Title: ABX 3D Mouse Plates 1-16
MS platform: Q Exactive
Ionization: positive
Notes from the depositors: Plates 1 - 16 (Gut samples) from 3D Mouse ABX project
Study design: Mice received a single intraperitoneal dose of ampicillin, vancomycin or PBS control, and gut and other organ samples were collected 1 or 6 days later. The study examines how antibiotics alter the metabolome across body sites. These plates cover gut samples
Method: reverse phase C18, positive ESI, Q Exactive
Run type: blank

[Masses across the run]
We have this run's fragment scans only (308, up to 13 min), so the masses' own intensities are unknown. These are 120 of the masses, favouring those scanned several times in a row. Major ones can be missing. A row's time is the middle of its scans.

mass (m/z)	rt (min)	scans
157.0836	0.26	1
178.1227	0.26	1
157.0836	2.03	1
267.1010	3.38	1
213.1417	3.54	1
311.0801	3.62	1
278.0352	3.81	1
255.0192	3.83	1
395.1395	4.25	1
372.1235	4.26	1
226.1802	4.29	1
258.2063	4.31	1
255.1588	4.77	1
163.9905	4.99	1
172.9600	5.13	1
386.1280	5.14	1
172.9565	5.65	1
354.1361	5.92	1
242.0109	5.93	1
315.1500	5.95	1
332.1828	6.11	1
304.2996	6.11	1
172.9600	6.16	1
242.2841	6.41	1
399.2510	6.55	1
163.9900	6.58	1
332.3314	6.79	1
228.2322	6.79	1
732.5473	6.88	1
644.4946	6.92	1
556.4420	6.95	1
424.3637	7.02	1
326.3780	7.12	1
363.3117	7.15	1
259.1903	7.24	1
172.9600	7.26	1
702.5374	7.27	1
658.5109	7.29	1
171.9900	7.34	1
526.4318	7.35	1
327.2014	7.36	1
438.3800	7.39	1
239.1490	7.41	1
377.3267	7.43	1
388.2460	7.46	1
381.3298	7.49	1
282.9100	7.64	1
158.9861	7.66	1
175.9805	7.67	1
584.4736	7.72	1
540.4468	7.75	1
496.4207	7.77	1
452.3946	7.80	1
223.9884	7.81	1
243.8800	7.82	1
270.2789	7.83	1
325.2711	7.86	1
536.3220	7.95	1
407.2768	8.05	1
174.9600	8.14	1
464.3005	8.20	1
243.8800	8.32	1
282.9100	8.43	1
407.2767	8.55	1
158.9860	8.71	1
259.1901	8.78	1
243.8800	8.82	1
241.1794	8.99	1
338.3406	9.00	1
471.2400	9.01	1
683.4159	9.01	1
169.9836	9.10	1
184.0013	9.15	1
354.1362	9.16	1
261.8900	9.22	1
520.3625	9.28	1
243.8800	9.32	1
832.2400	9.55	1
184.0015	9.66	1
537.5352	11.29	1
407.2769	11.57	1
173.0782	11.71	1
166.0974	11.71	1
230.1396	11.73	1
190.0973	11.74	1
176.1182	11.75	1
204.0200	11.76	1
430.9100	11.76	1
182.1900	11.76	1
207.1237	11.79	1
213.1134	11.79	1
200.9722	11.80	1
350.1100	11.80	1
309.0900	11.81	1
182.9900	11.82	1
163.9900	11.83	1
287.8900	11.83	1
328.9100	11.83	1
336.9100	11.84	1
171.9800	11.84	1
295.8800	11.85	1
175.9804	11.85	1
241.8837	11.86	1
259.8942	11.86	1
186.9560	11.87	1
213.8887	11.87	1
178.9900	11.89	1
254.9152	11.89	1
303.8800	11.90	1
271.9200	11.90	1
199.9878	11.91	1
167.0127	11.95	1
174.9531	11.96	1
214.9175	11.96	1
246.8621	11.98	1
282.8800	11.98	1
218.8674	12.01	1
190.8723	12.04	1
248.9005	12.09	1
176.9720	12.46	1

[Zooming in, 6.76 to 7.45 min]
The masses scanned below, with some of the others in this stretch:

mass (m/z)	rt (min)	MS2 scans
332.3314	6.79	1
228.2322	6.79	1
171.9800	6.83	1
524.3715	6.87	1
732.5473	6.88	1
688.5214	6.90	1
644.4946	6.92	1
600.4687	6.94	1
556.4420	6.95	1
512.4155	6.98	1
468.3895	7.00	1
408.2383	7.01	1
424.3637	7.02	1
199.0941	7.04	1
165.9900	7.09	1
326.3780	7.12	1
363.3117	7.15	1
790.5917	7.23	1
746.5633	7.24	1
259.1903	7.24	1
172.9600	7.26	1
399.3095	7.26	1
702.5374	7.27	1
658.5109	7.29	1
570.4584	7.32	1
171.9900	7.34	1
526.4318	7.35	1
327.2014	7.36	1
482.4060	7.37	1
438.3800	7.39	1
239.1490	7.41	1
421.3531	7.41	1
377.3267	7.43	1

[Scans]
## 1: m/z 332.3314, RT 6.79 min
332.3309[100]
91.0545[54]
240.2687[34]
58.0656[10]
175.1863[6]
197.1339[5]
[M]+ of C23H42N: Benzyl-dimethyl-tetradecylammonium, CCCCCCCCCCCCCC[N+](C)(C)Cc1ccccc1, or an isomer much like it. Confidence 0.95.
Annotated peaks: 58.0656 C3H8N+ | 91.0545 C7H7+ | 240.2687 C16H34N+ (loss of C7H8) | 332.3309 precursor

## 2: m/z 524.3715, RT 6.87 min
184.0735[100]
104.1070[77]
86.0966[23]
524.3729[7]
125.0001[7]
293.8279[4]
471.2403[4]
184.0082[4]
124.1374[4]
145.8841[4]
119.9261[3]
LPC 18:0, C26H54NO7P, [M+H]+; lysophosphatidylcholine by its class-specific fragments.
Annotated peaks: 86.0966 C5H12N+ | 104.1070 C5H14NO+ | 125.0001 C2H6O4P+ | 184.0735 C5H15NO4P+ | 524.3729 precursor

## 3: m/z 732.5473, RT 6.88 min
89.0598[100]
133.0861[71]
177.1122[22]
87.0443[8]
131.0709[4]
Tentatively CCCCCCCCCCCCOCCOCCOCCOCCOCCOCCOCCOCCOCCOCCOCCOCCO or a related isomer (C36H74O13, [M+NH4]+). Confidence 0.59.
Annotated peaks: 87.0443 C4H7O2+ | 89.0598 C4H9O2+ | 133.0861 C6H13O3+ | 177.1122 C8H17O4+

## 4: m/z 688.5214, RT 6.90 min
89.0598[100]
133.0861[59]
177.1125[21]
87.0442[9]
C34H74NO12+; most likely C34H70O12 as [M+NH4]+. No structure assigned. Confidence 0.87.
Annotated peaks: 87.0442 C4H7O2+ | 89.0598 C4H9O2+ | 133.0861 C6H13O3+ | 177.1125 C8H17O4+
Structure candidates for C34H70O12 [M+NH4]+, most likely first: CCCCCCCCCCCCOCCOCCOCCOCCOCCOCCOCCOCCOCCOCCOCCO 0.36 | CCCCCCCCCCC(C)OCCOCCOCCOCCOCCOCCOCCOCCOCCOCCOCCO (in silico) 0.04 | none of these 0.60

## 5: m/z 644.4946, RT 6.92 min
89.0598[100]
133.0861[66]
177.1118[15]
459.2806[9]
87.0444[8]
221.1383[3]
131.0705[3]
C32H70NO11+; most likely C32H66O11 as [M+NH4]+. No structure assigned. Confidence 0.90.
Annotated peaks: 87.0444 C4H7O2+ | 89.0598 C4H9O2+ | 133.0861 C6H13O3+ | 177.1118 C8H17O4+ | 459.2806 C20H43O11+
Structure candidates for C32H66O11 [M+NH4]+, most likely first: CCCCCCCCCCCCOCCOCCOCCOCCOCCOCCOCCOCCOCCOCCO 0.37 | CC(C)CC(C)CC(CC(C)C)OCCOCCOCCOCCOCCOCCOCCOCCOCCOCCO 0.06 | CCCCCCCCCCC(C)OCCOCCOCCOCCOCCOCCOCCOCCOCCOCCO (in silico) 0.04 | none of these 0.53

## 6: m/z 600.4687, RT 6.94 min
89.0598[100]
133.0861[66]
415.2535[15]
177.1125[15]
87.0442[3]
[M+NH4]+ of C30H62O10; probably Polidocanol, CCCCCCCCCCCCOCCOCCOCCOCCOCCOCCOCCOCCOCCO or a near isomer. Confidence 0.86.
Annotated peaks: 89.0598 C4H9O2+ | 133.0861 C6H13O3+ | 177.1125 C8H17O4+ | 415.2535 C18H39O10+

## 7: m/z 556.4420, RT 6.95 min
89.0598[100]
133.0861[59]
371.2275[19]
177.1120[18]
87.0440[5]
[M+NH4]+ of C28H58O9; probably Octaethylene glycol monododecyl ether, CCCCCCCCCCCCOCCOCCOCCOCCOCCOCCOCCOCCO or a near isomer. Confidence 0.75.
Annotated peaks: 87.0440 C4H7O2+ | 89.0598 C4H9O2+ | 133.0861 C6H13O3+ | 177.1120 C8H17O4+ | 371.2275 C16H35O9+

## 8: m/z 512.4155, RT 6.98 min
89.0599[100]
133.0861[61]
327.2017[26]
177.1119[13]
C26H58NO8+; most likely C26H54O8 as [M+NH4]+. No structure assigned. Confidence 0.96.
Annotated peaks: 89.0599 C4H9O2+ | 133.0861 C6H13O3+ | 177.1119 C8H17O4+ | 327.2017 C14H31O8+

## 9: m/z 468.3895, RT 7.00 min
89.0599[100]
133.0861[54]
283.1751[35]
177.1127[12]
C24H54NO7+; most likely C24H50O7 as [M+NH4]+. No structure assigned. Confidence 0.90.
Annotated peaks: 283.1751 C12H27O7+
Structure candidates for C24H50O7 [M+NH4]+, most likely first: Hexaethylene glycol monododecyl ether, CCCCCCCCCCCCOCCOCCOCCOCCOCCOCCO 0.15 | CCCCCCCCCCC(C)OCCOCCOCCOCCOCCOCCO (in silico) 0.05 | CCCCCCCC(CCCC)OCCOCCOCCOCCOCCOCCO 0.04 | none of these 0.76

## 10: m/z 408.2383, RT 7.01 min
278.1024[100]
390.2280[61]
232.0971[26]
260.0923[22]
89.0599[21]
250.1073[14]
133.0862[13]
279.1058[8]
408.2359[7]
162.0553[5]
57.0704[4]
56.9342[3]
Best ion formula, uncertain: C22H34NO6+. Confidence 0.81.
Annotated peaks: 57.0704 C4H9+ | 162.0553 C9H8NO2+ | 232.0971 C13H14NO3+ | 250.1073 C13H16NO4+ | 278.1024 C14H16NO5+ | 390.2280 C22H32NO5+ (loss of H2O) | 408.2359 precursor

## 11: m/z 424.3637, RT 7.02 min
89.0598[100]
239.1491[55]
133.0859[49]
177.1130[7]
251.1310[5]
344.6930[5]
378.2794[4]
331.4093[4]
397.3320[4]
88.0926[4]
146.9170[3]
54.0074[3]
[M+NH4]+ of C22H46O6; probably Laureth-5, CCCCCCCCCCCCOCCOCCOCCOCCOCCO or a near isomer. Confidence 0.76.
Annotated peaks: 239.1491 C10H23O6+
Structure candidates for C22H46O6 [M+NH4]+, most likely first: Laureth-5, CCCCCCCCCCCCOCCOCCOCCOCCOCCO 0.48 | CCCCCCCCCCC(C)OCCOCCOCCOCCOCCO 0.17 | CCCCCCCCCC(CC)OCCOCCOCCOCCOCCO 0.09 | CCCCCCCC(CCCC)OCCOCCOCCOCCOCCO 0.04 | none of these 0.22

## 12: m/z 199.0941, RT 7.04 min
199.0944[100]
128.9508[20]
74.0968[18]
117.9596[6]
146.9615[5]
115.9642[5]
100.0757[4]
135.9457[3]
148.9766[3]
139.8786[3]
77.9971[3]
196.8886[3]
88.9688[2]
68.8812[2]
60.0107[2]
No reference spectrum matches. Formula: undetermined.

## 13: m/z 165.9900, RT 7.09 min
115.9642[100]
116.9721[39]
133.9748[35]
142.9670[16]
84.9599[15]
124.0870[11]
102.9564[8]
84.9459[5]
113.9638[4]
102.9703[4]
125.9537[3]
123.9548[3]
Likely inorganic or metal-containing ion. Confidence 0.80.

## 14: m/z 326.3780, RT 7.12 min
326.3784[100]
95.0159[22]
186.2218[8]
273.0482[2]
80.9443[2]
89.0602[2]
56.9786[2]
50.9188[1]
Best ion formula, uncertain: C22H48N+.

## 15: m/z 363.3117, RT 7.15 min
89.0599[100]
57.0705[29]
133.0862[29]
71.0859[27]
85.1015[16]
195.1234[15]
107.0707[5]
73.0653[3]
Formula C20H42O5, ion [M+H]+. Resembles 3,6,9,12-Tetraoxatetracosan-1-ol (C(COCCCCCCCCCCCC)OCCOCCOCCO) but not peak for peak; possibly an isomer. The spectrum does not place double bonds or branches.
Annotated peaks: 57.0705 C4H9+ | 71.0859 C5H11+ | 73.0653 C4H9O+ | 85.1015 C6H13+ | 107.0707 C4H11O3+ | 195.1234 C8H19O5+

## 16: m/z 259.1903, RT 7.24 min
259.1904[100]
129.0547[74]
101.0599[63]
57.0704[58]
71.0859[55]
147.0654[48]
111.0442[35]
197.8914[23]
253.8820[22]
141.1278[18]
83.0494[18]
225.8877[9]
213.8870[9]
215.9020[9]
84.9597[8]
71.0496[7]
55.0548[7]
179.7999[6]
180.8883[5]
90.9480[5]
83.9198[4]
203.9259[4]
[M+H]+ of C14H26O4; probably Mono(2-ethylhexyl) adipate, CCCCC(CC)COC(=O)CCCCC(=O)O or a near isomer. Confidence 0.80.
Annotated peaks: 55.0548 C4H7+ | 57.0704 C4H9+ | 71.0496 C4H7O+ | 71.0859 C5H11+ | 83.0494 C5H7O+ | 101.0599 C5H9O2+ | 111.0442 C6H7O2+ | 129.0547 C6H9O3+ | 141.1278 C9H17O+ | 147.0654 C6H11O4+ | 259.1904 precursor
Structure candidates for C14H26O4 [M+H]+, most likely first: Mono(2-ethylhexyl) adipate, CCCCC(CC)COC(=O)CCCCC(=O)O 0.39 | Diisobutyl adipate, CC(C)COC(=O)CCCCC(=O)OCC(C)C 0.04 | none of these 0.57

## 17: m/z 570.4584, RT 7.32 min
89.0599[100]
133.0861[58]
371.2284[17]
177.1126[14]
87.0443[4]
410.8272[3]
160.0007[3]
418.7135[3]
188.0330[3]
C29H64NO9+; most likely C29H60O9 as [M+NH4]+. No structure assigned. Confidence 0.95.
Annotated peaks: 89.0599 C4H9O2+ | 133.0861 C6H13O3+ | 177.1126 C8H17O4+ | 371.2284 C16H35O9+
Structure candidates for C29H60O9 [M+NH4]+, most likely first: CCCCCCCCCCCC(C)OCCOCCOCCOCCOCCOCCOCCOCCO 0.26 | CCCCCCCCCCCCCOCCOCCOCCOCCOCCOCCOCCOCCO 0.14 | CCCCCCCCCCC(CC)OCCOCCOCCOCCOCCOCCOCCOCCO (in silico) 0.04 | CCCCCCC(CCCCCC)OCCOCCOCCOCCOCCOCCOCCOCCO (in silico) 0.03 | none of these 0.53

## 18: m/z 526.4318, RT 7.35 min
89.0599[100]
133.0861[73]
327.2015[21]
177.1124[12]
C27H60NO8+; most likely C27H56O8 as [M+NH4]+. No structure assigned. Confidence 0.98.
Annotated peaks: 327.2015 C14H31O8+
Structure candidates for C27H56O8 [M+NH4]+, most likely first: CCCCCCCCCCCCCOCCOCCOCCOCCOCCOCCOCCO 0.19 | CCCCCCCCCCCC(C)OCCOCCOCCOCCOCCOCCOCCO (in silico) 0.10 | none of these 0.71

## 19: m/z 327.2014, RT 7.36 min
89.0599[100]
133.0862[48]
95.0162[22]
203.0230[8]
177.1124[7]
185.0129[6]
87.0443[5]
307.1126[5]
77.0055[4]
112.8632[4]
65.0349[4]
[M+H]+ of C14H30O8: heptaethylene glycol, OCCOCCOCCOCCOCCOCCOCCO. Confidence 0.95. Likely class: Organooxygen compounds.
Annotated peaks: 87.0443 C4H7O2+ | 89.0599 C4H9O2+ | 133.0862 C6H13O3+ | 177.1124 C8H17O4+
Structure candidates for C14H30O8 [M+H]+, most likely first: heptaethylene glycol, OCCOCCOCCOCCOCCOCCOCCO 0.95 | none of these 0.05

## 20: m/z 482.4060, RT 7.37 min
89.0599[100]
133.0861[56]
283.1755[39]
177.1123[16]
C25H56NO7+; most likely C25H52O7 as [M+NH4]+. No structure assigned. Confidence 0.93.
Annotated peaks: 283.1755 C12H27O7+
Structure candidates for C25H52O7 [M+NH4]+, most likely first: CCCCCCCCCCCCCOCCOCCOCCOCCOCCOCCO 0.28 | CCCCCCCCCCCC(C)OCCOCCOCCOCCOCCOCCO (in silico) 0.06 | none of these 0.66

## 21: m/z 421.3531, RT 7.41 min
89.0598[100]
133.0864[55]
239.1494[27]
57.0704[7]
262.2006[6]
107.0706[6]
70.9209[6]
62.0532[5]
C23H49O6+; most likely C23H48O6 as [M+H]+. No structure assigned. Confidence 0.98. Likely class: Organooxygen compounds.
Annotated peaks: 57.0704 C4H9+ | 107.0706 C4H11O3+ | 239.1494 C10H23O6+
Structure candidates for C23H48O6 [M+H]+, most likely first: 2-[2-[2-[2-(2-tridecoxyethoxy)ethoxy]ethoxy]ethoxy]ethanol, CCCCCCCCCCCCCOCCOCCOCCOCCOCCO 0.16 | CCCCCCCCCCCC(C)OCCOCCOCCOCCOCCO (in silico) 0.08 | none of these 0.76

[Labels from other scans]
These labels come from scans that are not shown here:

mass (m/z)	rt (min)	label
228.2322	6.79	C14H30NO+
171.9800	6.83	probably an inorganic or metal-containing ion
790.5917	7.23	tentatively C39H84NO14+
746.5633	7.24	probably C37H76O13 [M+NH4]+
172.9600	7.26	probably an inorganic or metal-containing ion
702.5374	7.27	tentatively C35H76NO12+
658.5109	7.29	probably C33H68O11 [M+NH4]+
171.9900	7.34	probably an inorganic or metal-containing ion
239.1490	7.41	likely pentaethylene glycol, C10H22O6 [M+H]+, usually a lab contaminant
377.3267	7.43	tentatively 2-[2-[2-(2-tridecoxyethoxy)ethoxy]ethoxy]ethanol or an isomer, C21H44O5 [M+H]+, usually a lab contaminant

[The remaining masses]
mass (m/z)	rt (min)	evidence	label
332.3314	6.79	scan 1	Benzyl-dimethyl-tetradecylammonium or an isomer, C23H42N [M]+, usually a lab contaminant
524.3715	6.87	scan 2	LPC 18:0, C26H54NO7P [M+H]+
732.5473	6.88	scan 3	tentatively CCCCCCCCCCCCOCCOCCOCCOCCOCCOCCOCCOCCOCCOCCOCCOCCO or an isomer, C36H74O13 [M+NH4]+, usually a lab contaminant
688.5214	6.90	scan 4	probably C34H70O12 [M+NH4]+, in a PEG-type series, so probably a contaminant
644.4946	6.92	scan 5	probably C32H66O11 [M+NH4]+, in a PEG-type series, so probably a contaminant
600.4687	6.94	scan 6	likely Polidocanol or an isomer, C30H62O10 [M+NH4]+, usually a lab contaminant
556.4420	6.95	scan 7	likely Octaethylene glycol monododecyl ether or an isomer, C28H58O9 [M+NH4]+, usually a lab contaminant
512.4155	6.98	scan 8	probably C26H54O8 [M+NH4]+, in a PEG-type series, so probably a contaminant
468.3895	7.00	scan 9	probably C24H50O7 [M+NH4]+, in a PEG-type series, so probably a contaminant
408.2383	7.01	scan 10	tentatively C22H34NO6+
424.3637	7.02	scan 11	likely Laureth-5 or an isomer, C22H46O6 [M+NH4]+, usually a lab contaminant
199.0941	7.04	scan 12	unlabelled
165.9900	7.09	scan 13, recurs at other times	probably an inorganic or metal-containing ion (perhaps background, or a peak's tail)
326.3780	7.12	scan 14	tentatively C22H48N+
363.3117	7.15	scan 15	tentatively 3,6,9,12-Tetraoxatetracosan-1-ol or an isomer, C20H42O5 [M+H]+, usually a lab contaminant
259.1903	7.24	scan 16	likely Mono(2-ethylhexyl) adipate or an isomer, C14H26O4 [M+H]+, usually a lab contaminant
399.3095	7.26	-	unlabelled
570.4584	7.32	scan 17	probably C29H60O9 [M+NH4]+
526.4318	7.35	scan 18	probably C27H56O8 [M+NH4]+
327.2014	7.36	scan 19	heptaethylene glycol, C14H30O8 [M+H]+, usually a lab contaminant
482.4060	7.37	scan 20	probably C25H52O7 [M+NH4]+
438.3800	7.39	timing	probably [M+NH4]+ of the molecule that gives 421.3531 (C23H48O6)
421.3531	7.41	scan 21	probably C23H48O6 [M+H]+

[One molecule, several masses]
- At 7.41 min, 2 masses probably come from one molecule, C23H48O6: 421.3531 [M+H]+ and 438.3800 [M+NH4]+.